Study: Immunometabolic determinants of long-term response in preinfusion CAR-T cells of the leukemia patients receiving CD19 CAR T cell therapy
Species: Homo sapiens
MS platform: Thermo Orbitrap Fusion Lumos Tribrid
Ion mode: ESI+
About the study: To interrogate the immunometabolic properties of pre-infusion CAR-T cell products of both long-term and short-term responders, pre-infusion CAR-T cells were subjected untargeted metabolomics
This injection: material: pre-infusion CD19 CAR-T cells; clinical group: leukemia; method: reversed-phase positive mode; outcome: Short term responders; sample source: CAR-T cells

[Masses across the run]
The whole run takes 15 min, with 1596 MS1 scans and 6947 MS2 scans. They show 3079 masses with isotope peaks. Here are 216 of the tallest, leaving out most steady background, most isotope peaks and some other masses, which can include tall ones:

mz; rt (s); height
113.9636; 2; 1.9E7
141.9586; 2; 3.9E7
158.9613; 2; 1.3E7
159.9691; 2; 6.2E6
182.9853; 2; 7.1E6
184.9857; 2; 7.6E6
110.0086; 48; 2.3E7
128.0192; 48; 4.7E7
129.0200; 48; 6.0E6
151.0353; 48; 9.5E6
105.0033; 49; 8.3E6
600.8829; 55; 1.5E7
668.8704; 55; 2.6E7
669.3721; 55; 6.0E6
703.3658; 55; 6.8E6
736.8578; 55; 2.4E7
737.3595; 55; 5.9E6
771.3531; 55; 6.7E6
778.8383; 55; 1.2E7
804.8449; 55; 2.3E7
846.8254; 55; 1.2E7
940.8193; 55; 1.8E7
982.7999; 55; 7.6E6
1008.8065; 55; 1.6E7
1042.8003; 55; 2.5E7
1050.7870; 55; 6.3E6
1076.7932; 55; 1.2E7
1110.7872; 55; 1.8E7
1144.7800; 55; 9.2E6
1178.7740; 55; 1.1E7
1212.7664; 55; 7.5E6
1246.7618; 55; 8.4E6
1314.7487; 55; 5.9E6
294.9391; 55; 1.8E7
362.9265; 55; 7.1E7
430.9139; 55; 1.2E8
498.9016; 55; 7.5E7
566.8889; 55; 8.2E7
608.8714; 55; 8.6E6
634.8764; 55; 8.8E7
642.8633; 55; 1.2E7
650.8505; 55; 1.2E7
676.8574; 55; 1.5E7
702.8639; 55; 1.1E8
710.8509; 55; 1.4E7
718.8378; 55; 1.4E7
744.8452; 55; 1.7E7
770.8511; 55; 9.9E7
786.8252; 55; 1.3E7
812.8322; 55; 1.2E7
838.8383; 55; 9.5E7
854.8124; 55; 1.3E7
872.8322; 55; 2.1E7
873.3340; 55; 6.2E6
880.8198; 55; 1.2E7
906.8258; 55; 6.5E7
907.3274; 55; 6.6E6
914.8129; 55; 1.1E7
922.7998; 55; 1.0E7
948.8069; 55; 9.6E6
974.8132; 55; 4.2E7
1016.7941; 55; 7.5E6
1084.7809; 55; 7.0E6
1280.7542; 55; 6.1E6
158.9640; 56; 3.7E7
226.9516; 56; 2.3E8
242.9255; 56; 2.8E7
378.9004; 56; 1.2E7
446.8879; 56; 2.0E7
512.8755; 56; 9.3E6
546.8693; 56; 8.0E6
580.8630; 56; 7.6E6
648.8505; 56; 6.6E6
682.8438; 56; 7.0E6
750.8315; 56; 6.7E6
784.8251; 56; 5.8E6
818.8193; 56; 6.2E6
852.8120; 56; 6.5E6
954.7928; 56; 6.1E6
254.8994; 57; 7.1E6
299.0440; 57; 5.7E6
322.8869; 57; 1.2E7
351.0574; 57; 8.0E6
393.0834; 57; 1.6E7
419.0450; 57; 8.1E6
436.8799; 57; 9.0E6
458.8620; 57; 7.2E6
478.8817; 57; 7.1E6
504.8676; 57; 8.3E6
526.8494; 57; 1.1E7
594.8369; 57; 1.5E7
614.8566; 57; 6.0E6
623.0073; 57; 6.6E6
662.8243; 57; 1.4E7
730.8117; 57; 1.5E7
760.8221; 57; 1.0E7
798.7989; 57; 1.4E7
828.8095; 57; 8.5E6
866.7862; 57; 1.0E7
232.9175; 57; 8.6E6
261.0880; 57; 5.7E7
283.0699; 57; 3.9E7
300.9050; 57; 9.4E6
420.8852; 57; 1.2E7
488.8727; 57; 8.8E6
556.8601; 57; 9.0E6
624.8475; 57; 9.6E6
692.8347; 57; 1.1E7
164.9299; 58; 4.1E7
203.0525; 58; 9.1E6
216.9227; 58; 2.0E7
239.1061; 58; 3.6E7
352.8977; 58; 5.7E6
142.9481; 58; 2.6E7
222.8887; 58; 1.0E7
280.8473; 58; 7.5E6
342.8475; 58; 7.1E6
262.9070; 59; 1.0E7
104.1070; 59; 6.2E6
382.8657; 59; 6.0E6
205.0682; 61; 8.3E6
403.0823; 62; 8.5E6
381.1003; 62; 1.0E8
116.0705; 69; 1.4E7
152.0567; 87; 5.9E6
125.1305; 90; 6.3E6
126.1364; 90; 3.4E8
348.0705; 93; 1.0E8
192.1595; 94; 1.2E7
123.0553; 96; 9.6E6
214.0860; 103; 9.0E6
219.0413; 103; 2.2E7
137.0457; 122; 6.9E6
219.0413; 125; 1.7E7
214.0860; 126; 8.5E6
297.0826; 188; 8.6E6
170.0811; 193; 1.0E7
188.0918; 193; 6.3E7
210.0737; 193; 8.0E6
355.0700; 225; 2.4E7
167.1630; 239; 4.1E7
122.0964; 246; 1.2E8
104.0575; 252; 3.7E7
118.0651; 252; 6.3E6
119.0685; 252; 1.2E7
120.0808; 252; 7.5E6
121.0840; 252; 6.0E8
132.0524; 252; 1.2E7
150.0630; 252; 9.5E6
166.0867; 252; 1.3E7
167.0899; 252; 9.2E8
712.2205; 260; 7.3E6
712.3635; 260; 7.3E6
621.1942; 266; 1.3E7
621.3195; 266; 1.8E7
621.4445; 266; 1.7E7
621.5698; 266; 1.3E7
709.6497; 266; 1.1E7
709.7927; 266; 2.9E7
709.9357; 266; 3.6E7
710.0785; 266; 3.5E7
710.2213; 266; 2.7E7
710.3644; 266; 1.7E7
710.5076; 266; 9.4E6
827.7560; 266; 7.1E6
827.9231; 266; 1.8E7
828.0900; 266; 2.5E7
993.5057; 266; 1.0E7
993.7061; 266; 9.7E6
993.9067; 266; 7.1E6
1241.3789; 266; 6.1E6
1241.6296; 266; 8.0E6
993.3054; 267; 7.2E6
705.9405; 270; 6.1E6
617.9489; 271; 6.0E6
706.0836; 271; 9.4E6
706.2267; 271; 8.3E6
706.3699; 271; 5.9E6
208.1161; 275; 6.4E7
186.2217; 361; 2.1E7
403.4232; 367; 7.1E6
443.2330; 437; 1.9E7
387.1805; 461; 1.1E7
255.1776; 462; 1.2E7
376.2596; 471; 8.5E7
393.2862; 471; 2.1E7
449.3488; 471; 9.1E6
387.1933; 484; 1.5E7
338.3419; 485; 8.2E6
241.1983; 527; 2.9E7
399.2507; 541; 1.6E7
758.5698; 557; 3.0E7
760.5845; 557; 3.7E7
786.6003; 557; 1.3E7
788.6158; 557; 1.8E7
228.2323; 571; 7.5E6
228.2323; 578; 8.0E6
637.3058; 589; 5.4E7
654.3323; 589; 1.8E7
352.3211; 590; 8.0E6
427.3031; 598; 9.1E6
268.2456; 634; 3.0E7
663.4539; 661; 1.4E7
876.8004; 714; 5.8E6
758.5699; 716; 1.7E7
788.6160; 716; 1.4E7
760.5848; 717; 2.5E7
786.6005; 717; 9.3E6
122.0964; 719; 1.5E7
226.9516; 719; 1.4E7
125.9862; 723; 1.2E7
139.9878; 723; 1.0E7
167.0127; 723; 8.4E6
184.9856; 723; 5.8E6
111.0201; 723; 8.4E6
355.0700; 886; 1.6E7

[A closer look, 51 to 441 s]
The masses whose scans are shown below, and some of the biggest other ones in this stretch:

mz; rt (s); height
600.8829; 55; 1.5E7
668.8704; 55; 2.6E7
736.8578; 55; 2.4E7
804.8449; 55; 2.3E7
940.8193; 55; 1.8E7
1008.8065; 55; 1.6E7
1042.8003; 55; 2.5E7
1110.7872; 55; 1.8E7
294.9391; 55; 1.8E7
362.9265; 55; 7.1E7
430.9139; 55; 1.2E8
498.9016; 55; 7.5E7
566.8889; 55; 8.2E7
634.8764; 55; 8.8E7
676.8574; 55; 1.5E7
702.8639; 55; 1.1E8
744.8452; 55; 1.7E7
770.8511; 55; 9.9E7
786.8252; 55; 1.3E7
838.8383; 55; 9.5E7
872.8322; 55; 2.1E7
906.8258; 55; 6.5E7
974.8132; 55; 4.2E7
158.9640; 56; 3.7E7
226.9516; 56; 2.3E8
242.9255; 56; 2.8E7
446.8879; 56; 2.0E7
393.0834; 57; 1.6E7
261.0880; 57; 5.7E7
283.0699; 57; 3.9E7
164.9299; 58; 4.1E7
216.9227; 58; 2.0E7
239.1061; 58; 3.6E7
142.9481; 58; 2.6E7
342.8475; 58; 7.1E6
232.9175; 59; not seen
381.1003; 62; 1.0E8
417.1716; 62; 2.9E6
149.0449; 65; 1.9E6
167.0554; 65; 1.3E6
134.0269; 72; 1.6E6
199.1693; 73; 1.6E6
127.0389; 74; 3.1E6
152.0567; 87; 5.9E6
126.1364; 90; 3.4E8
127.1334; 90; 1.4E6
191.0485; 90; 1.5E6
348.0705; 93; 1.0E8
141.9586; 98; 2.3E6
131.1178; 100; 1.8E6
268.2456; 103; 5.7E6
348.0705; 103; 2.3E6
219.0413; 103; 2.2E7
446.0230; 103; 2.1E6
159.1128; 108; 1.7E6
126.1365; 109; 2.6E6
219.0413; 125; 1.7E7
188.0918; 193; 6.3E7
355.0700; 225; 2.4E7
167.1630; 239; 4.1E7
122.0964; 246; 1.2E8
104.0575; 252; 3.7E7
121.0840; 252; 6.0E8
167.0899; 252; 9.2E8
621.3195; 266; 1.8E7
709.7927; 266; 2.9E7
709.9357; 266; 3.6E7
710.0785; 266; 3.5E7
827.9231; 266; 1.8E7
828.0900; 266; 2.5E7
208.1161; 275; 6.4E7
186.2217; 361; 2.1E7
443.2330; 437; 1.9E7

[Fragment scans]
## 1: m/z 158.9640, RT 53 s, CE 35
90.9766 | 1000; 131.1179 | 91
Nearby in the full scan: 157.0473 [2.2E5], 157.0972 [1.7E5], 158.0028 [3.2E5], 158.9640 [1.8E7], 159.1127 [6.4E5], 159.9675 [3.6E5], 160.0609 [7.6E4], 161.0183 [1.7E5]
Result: Likely salt cluster ion. Confidence 0.65.

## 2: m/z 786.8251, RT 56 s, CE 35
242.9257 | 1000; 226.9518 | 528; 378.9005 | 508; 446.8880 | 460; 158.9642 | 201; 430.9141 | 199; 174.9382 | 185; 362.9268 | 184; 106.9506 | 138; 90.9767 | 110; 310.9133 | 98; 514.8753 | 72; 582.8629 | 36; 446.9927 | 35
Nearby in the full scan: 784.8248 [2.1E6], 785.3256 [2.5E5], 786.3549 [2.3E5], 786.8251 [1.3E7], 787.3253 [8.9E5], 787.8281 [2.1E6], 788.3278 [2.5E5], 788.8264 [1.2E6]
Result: Probably not a sample metabolite as such: salt cluster ion, C11H7O18F6Na9K+. Confidence 0.91.

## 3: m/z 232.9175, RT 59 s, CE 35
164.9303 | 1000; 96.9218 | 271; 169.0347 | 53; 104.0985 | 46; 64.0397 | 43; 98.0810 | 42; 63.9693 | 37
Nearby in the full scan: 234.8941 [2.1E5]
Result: Likely inorganic or metal-containing ion. Confidence 0.65.

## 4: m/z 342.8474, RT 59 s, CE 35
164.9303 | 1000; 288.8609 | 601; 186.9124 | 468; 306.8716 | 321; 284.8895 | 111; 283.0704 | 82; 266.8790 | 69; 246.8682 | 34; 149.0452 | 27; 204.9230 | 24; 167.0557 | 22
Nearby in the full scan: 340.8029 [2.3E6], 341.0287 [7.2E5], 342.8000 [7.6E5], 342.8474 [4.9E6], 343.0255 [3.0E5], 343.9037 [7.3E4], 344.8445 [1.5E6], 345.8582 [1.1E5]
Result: Likely inorganic or metal-containing ion. Confidence 0.80.

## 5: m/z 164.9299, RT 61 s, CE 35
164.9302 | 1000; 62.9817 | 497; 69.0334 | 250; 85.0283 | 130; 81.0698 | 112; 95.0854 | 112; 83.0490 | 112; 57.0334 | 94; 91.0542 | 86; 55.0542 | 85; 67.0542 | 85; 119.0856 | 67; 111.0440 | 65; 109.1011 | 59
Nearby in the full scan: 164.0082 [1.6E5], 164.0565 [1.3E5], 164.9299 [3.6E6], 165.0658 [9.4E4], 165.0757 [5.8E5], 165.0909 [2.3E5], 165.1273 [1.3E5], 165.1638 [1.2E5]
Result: Not annotated.

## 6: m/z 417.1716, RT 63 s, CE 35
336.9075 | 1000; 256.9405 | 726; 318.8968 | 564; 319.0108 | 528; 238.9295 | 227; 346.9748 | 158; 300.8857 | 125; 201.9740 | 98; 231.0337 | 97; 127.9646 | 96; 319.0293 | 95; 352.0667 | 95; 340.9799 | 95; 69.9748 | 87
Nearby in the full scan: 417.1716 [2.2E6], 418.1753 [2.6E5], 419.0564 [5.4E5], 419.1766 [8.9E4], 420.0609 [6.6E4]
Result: Ion formula C14H29N2O12+; adduct and structure open. Another ion of the same compound would help confirm this. Much of the strong signal is not assigned to this ion.

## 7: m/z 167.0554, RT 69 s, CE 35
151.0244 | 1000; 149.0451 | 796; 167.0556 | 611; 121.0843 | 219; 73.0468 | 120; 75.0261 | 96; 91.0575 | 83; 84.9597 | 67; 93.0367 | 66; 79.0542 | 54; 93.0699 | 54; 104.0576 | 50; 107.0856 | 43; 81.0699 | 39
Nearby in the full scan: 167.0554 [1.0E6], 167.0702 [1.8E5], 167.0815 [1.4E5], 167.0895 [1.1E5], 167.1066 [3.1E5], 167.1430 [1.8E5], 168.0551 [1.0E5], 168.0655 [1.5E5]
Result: Tentative composition C5H11O6+. The call may need more than this one scan. Confidence 0.77.
Chance of each structure for C5H10O6 [M+H]+:
- 0.31 Xylonic acid, O=C(O)C(O)C(O)C(O)CO
- 0.03 Xylan,Birch, OC1OC(O)C(O)C(O)C1O
- 0.66 other
Assigned peaks:
- 149.0451 C5H9O5+ (H2O lost)
- 151.0244 C4H7O6+ (CH4 lost)
- 167.0556 C5H11O6+ precursor

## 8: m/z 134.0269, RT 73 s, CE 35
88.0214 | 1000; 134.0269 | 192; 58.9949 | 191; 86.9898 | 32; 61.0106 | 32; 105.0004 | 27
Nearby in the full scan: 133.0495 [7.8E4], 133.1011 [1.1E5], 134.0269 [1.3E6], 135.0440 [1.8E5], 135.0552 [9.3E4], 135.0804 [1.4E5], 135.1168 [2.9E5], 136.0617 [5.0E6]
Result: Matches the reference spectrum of Thiazolidine-4-carboxylic acid. Formula C4H7NO2S, ion [M+H]+, structure S1CNC(C(=O)O)C1. Class: Organic acids and derivatives > Carboxylic acids and derivatives.
Assigned peaks:
- 58.9949 C2H3S+ (C2H5NO2 lost)
- 61.0106 C2H5S+ (C2H3NO2 lost)
- 86.9898 C3H3OS+ (CH5NO lost)
- 88.0214 C3H6NS+ (CH2O2 lost)
- 105.0004 C3H5O2S+ (CH3N lost)
- 134.0269 C4H8NO2S+ precursor

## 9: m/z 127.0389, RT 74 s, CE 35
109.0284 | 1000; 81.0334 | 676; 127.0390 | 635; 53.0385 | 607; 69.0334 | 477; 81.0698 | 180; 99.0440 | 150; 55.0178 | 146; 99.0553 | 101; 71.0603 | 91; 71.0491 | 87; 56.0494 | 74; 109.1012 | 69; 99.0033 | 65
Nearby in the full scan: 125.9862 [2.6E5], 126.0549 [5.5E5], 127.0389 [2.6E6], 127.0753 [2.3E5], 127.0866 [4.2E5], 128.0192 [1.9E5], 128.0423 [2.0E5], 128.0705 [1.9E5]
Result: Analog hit: 3,4-dihydroxyphenylglycol | OCC(O)c1ccc(O)c(O)c1 | [M+H-H2O]+ | delta -26.0157 | -C2H2. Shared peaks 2, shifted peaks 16. That gives C6H7O3+. The link is tentative.
Assigned peaks:
- 53.0385 C4H5+ (C2H2O3 lost)
- 69.0334 C4H5O+ (C2H2O2 lost)
- 71.0491 C4H7O+ (C2O2 lost)
- 81.0334 C5H5O+ (CH2O2 lost)
- 99.0440 C5H7O2+ (CO lost)
- 109.0284 C6H5O2+ (H2O lost)
- 127.0390 C6H7O3+ precursor

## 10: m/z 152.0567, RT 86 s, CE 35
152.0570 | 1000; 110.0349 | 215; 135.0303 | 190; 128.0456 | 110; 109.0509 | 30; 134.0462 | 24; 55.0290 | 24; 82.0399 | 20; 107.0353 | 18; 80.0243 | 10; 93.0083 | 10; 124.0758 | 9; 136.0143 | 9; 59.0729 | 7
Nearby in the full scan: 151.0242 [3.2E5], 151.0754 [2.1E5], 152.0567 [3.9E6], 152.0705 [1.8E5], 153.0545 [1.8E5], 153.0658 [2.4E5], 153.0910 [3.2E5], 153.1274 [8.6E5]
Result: C5H5N5O, seen as [M+H]+. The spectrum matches guanine, Nc1nc(=O)c2[nH]cnc2[nH]1 (MSI level 2).
Assigned peaks:
- 109.0509 C4H5N4+ (HNCO lost)
- 110.0349 C4H4N3O+ (CH2N2 lost)
- 134.0462 C5H4N5+ (H2O lost)
- 135.0303 C5H3N4O+ (NH3 lost)
- 152.0570 C5H6N5O+ precursor

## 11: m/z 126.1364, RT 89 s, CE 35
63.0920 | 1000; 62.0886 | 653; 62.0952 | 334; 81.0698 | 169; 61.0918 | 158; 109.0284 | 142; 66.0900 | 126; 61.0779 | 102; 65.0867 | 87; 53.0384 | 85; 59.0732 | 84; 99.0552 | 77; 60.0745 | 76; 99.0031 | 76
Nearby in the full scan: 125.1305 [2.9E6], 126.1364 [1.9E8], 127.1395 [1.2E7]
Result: Unknown.

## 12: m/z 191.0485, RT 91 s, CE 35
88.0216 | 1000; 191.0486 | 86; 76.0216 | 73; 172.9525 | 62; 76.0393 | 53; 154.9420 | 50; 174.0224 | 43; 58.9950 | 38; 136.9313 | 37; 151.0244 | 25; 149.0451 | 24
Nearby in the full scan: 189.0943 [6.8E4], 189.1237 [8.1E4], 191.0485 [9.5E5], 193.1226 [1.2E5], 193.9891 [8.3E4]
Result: Ion C6H11N2O3S+, likely [M+H]+ of C6H10N2O3S; structure open. Confidence 0.98.
Chance of each structure for C6H10N2O3S [M+H]+:
- 0.19 2-[[(4R)-1,3-thiazolidine-4-carbonyl]amino]acetic acid, O=C(O)CNC(=O)C1CSCN1 (in silico)
- 0.81 other
Assigned peaks:
- 76.0216 C2H6NS+
- 76.0393 C2H6NO2+
- 88.0216 C3H6NS+
- 174.0224 C6H8NO3S+ (NH3 lost)
- 191.0486 C6H11N2O3S+ precursor

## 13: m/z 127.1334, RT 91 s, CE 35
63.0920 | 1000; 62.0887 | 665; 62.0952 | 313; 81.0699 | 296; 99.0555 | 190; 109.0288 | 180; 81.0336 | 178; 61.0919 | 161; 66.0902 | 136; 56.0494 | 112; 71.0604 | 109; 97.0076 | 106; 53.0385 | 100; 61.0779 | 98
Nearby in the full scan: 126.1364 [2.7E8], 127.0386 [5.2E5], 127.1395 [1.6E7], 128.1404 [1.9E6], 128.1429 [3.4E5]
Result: No confident match or formula. The spectrum may be mixed.

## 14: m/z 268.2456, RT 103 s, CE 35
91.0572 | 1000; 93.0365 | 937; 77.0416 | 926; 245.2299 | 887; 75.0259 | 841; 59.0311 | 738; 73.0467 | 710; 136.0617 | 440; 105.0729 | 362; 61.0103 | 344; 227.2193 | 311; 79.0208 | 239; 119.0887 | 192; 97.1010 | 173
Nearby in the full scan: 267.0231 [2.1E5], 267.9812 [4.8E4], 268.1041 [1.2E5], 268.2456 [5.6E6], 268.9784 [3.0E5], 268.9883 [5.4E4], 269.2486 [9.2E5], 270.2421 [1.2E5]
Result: Unassigned.

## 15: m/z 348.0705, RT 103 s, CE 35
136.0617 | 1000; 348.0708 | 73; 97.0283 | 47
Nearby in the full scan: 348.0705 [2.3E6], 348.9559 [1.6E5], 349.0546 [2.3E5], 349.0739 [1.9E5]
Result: [M+H]+ of C10H14N5O7P; probably adenosine 5'-monophosphate, Nc1ncnc2c1ncn2C1OC(COP(=O)(O)O)C(O)C1O or a near isomer. Confidence 0.80.
Chance of each structure:
- 0.38 adenosine 5'-monophosphate, Nc1ncnc2c1ncn2C1OC(COP(=O)(O)O)C(O)C1O as [M+H]+
- 0.07 2'-Adenylic acid, Nc1ncnc2c1ncn2C1OC(CO)C(O)C1OP(=O)(O)O as [M+H]+
- 0.04 3'-AMP, Nc1ncnc2c1ncn2C1OC(CO)C(OP(=O)(O)O)C1O as [M+H]+
- 0.03 Nc1ncnc2c1ncn2C1OC(CO)C(O[P+](O)(O)O)C1O as [M]+
- 0.48 other
Assigned peaks:
- 97.0283 C5H5O2+
- 136.0617 C5H6N5+
- 348.0708 C10H15N5O7P+ precursor

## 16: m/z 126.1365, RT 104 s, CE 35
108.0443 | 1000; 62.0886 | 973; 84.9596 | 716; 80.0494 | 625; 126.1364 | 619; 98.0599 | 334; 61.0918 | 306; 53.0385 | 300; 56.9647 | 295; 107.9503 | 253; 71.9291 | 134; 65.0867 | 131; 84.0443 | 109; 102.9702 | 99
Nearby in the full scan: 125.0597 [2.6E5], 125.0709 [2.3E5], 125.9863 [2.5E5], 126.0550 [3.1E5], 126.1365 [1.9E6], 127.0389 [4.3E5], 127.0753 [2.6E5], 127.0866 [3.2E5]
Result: Unknown.

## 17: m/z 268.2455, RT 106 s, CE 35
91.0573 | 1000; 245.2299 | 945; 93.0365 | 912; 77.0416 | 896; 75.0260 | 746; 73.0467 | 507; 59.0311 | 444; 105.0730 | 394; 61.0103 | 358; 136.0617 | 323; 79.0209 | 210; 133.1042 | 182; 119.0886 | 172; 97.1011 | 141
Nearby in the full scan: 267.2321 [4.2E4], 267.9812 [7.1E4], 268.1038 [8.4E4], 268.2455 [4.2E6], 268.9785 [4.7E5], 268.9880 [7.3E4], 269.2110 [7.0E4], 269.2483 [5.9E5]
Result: No annotation.

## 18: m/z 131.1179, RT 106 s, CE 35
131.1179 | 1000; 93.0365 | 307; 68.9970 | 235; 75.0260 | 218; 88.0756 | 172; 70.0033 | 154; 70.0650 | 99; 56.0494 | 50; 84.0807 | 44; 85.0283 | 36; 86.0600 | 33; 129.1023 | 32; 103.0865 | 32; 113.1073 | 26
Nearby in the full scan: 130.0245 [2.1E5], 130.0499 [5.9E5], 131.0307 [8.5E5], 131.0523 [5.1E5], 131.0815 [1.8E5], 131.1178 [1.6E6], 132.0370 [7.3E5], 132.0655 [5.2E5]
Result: Ion formula C6H15N2O+; adduct and structure open. May be an in-source fragment. The spectrum may be mixed.

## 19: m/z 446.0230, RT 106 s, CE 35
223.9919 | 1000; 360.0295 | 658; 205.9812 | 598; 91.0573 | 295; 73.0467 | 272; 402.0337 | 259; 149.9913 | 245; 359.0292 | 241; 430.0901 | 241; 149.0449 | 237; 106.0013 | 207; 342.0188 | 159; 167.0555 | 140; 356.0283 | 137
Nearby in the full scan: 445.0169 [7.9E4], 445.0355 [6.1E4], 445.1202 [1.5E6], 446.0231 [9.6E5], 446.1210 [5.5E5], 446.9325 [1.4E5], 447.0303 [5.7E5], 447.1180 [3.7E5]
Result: Neutral losses: CO2 to 402.0337.

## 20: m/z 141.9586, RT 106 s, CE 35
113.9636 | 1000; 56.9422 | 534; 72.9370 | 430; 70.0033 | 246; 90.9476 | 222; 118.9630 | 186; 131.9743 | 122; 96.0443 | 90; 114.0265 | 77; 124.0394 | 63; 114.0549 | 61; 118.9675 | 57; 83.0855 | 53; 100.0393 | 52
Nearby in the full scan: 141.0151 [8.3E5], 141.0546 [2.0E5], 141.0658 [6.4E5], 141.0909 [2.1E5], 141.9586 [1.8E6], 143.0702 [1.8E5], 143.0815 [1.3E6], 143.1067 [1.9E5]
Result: Probably not a sample metabolite as such: iron adduct ion, FeC3H4NO2+. Confidence 0.97.

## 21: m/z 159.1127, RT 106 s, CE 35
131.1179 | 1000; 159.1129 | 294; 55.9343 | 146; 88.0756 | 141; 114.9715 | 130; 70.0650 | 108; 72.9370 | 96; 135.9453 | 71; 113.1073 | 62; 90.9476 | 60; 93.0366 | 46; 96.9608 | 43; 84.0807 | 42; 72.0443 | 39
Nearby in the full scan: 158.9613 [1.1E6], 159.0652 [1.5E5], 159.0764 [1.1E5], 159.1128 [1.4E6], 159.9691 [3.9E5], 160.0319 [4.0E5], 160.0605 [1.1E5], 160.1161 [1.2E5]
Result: Tentatively 4-(2-hydroxyethyl)piperazine-1-carbaldehyde, O=CN1CCN(CCO)CC1 or a related isomer (C7H14N2O2, [M+H]+). Confidence 0.52. The spectrum may be mixed.
Chance of each structure for C7H14N2O2 [M+H]+:
- 0.42 4-(2-hydroxyethyl)piperazine-1-carbaldehyde, O=CN1CCN(CCO)CC1
- 0.03 2-(2-hydroxyethyl)piperazine-1-carbaldehyde, O=CN1CCNCC1CCO
- 0.55 other
Assigned peaks:
- 70.0650 C4H8N+ (C3H7NO2 lost)
- 84.0807 C5H10N+ (C2H5NO2 lost)
- 88.0756 C4H10NO+ (C3H5NO lost)
- 113.1073 C6H13N2+ (CH2O2 lost)
- 131.1179 C6H15N2O+ (CO lost)
- 159.1129 C7H15N2O2+ precursor

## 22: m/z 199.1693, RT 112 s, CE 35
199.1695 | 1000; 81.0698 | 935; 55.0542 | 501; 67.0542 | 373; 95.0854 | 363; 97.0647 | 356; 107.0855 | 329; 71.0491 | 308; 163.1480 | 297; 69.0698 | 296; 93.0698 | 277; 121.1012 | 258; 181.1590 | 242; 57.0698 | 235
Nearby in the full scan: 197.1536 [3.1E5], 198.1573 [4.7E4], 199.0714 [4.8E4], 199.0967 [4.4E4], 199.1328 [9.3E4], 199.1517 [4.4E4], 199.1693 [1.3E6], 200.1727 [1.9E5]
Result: Ion formula C12H23O2+; adduct and structure open. Confidence 1.00.
Assigned peaks:
- 55.0542 C4H7+
- 57.0698 C4H9+
- 67.0542 C5H7+
- 69.0698 C5H9+
- 71.0491 C4H7O+
- 81.0698 C6H9+
- 93.0698 C7H9+
- 95.0854 C7H11+
- 97.0647 C6H9O+
- 107.0855 C8H11+
- 121.1012 C9H13+
- 163.1480 C12H19+ (2 H2O lost)
- 181.1590 C12H21O+ (H2O lost)
- 199.1695 C12H23O2+ precursor

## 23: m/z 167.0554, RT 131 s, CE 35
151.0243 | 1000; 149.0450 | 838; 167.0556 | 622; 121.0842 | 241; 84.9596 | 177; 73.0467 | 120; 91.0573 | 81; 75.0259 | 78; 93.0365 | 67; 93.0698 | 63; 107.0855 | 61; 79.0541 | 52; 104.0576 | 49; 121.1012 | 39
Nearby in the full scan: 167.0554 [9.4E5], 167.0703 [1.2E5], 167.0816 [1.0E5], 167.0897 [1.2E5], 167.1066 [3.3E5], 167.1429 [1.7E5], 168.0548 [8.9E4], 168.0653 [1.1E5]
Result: Tentative composition C5H11O6+. The call may need more than this one scan. Confidence 0.68.
Chance of each structure for C5H10O6 [M+H]+:
- 0.21 Xylonic acid, O=C(O)C(O)C(O)C(O)CO
- 0.04 Xylan,Birch, OC1OC(O)C(O)C(O)C1O
- 0.75 other
Assigned peaks:
- 149.0450 C5H9O5+ (H2O lost)
- 151.0243 C4H7O6+ (CH4 lost)
- 167.0556 C5H11O6+ precursor

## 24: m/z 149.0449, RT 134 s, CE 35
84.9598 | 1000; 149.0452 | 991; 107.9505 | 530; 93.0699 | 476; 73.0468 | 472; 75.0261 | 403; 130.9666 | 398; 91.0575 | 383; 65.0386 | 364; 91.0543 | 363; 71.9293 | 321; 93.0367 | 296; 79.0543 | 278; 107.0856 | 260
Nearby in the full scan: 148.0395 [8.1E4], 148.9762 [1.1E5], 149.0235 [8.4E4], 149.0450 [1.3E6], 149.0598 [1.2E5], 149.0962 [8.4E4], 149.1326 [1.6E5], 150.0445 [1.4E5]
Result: By mass alone: 79.0543 C6H7+.

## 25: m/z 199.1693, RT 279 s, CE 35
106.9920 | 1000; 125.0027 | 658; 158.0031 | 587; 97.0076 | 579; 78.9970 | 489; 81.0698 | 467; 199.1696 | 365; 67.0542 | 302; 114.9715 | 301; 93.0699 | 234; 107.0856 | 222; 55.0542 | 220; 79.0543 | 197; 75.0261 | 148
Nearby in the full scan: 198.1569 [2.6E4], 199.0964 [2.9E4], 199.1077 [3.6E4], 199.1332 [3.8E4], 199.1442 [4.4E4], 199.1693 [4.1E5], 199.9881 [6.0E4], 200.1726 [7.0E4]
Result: Ion C12H23O2+, likely [M+H]+ of C12H22O2; structure open. Much of the strong signal is not assigned to this ion.

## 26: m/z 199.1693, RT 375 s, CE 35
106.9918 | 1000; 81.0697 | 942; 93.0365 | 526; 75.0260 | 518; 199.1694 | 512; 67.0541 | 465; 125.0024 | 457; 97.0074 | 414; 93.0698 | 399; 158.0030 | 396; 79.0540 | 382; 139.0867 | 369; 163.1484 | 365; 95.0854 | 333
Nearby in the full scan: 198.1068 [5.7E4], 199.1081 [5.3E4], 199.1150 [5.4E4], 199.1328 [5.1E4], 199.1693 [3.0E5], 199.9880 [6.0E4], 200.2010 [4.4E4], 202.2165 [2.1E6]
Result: Ion C12H23O2+, likely [M+H]+ of C12H22O2; structure open. Much of the strong signal is not assigned to this ion.

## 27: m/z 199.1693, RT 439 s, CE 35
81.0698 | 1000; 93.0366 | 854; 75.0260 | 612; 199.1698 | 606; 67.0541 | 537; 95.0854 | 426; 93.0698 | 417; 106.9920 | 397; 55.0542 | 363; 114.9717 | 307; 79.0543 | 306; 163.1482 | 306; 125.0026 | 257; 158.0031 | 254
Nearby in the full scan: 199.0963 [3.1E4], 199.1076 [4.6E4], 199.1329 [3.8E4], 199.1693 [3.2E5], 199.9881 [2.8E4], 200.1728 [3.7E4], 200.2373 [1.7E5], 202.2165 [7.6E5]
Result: Ion C12H23O2+, likely [M+H]+ of C12H22O2; structure open. Confidence 0.73.
Assigned peaks:
- 55.0542 C4H7+
- 67.0541 C5H7+
- 79.0543 C6H7+
- 81.0698 C6H9+
- 93.0698 C7H9+
- 95.0854 C7H11+
- 163.1482 C12H19+ (2 H2O lost)
- 199.1698 C12H23O2+ precursor

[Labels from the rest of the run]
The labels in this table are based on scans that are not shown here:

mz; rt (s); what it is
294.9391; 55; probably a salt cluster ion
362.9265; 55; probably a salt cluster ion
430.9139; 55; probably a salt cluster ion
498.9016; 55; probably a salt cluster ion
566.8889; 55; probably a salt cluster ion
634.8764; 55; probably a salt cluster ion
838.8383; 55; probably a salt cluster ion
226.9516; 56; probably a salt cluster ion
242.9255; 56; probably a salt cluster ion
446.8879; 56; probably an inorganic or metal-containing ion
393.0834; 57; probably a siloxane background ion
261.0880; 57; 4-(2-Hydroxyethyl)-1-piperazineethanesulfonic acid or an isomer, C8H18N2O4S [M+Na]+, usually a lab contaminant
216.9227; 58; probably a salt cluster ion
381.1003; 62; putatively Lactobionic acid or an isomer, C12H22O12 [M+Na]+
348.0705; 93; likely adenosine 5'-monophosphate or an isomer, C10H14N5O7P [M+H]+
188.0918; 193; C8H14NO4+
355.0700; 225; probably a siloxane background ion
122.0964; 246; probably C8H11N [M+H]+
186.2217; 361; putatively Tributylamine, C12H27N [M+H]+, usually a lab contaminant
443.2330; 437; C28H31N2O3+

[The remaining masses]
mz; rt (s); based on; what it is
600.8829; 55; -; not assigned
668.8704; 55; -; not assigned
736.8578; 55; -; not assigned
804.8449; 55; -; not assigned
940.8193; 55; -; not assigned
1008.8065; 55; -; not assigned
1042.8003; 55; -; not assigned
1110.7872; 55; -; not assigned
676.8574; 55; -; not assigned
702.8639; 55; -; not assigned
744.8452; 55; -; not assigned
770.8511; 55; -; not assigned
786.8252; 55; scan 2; probably a salt cluster ion
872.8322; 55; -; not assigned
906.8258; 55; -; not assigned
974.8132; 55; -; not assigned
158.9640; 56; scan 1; probably a salt cluster ion
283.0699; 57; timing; probably [M+2Na-H]+ of the molecule that gives 261.0880 (C8H18N2O4S), usually a lab contaminant
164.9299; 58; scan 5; not assigned
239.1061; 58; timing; probably [M+H]+ of the molecule that gives 261.0880 (C8H18N2O4S), usually a lab contaminant
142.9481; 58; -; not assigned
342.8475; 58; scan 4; probably an inorganic or metal-containing ion
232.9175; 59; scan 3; probably an inorganic or metal-containing ion (not in the survey scan, so doubtful)
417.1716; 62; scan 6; probably C14H29N2O12+ (the spectrum may be mixed)
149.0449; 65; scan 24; not assigned
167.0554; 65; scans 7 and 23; tentatively C5H11O6+
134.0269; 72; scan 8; putatively Thiazolidine-4-carboxylic acid, C4H7NO2S [M+H]+
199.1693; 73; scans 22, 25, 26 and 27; probably C12H22O2 [M+H]+ (the spectrum may be mixed)
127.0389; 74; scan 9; C6H7O3+
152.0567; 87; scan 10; putatively guanine, C5H5N5O [M+H]+
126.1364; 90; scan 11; not assigned
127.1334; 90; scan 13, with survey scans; probably an isotope peak of 126.1364
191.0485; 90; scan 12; probably C6H10N2O3S [M+H]+
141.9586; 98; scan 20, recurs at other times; probably an iron adduct ion (perhaps background, or a peak's tail)
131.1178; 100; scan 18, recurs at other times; probably C6H15N2O+ (the spectrum may be mixed) (perhaps background, or a peak's tail)
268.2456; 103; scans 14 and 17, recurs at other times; not assigned (perhaps background, or a peak's tail)
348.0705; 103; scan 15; likely adenosine 5'-monophosphate or an isomer, C10H14N5O7P [M+H]+
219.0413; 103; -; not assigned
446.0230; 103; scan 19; not assigned
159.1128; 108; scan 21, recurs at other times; tentatively 4-(2-hydroxyethyl)piperazine-1-carbaldehyde or an isomer, C7H14N2O2 [M+H]+ (the spectrum may be mixed), usually a lab contaminant (perhaps background, or a peak's tail)
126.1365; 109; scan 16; not assigned
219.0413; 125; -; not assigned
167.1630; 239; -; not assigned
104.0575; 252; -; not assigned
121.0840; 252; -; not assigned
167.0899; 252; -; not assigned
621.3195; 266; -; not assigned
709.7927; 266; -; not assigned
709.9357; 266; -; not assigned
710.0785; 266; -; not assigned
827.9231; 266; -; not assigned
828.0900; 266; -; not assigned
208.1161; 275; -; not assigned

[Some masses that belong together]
- At 57 s, 3 masses probably come from one molecule, 4-(2-Hydroxyethyl)-1-piperazineethanesulfonic acid or an isomer (C8H18N2O4S), usually a lab contaminant: 261.0880 [M+Na]+, 239.1061 [M+H]+ and 283.0699 [M+2Na-H]+.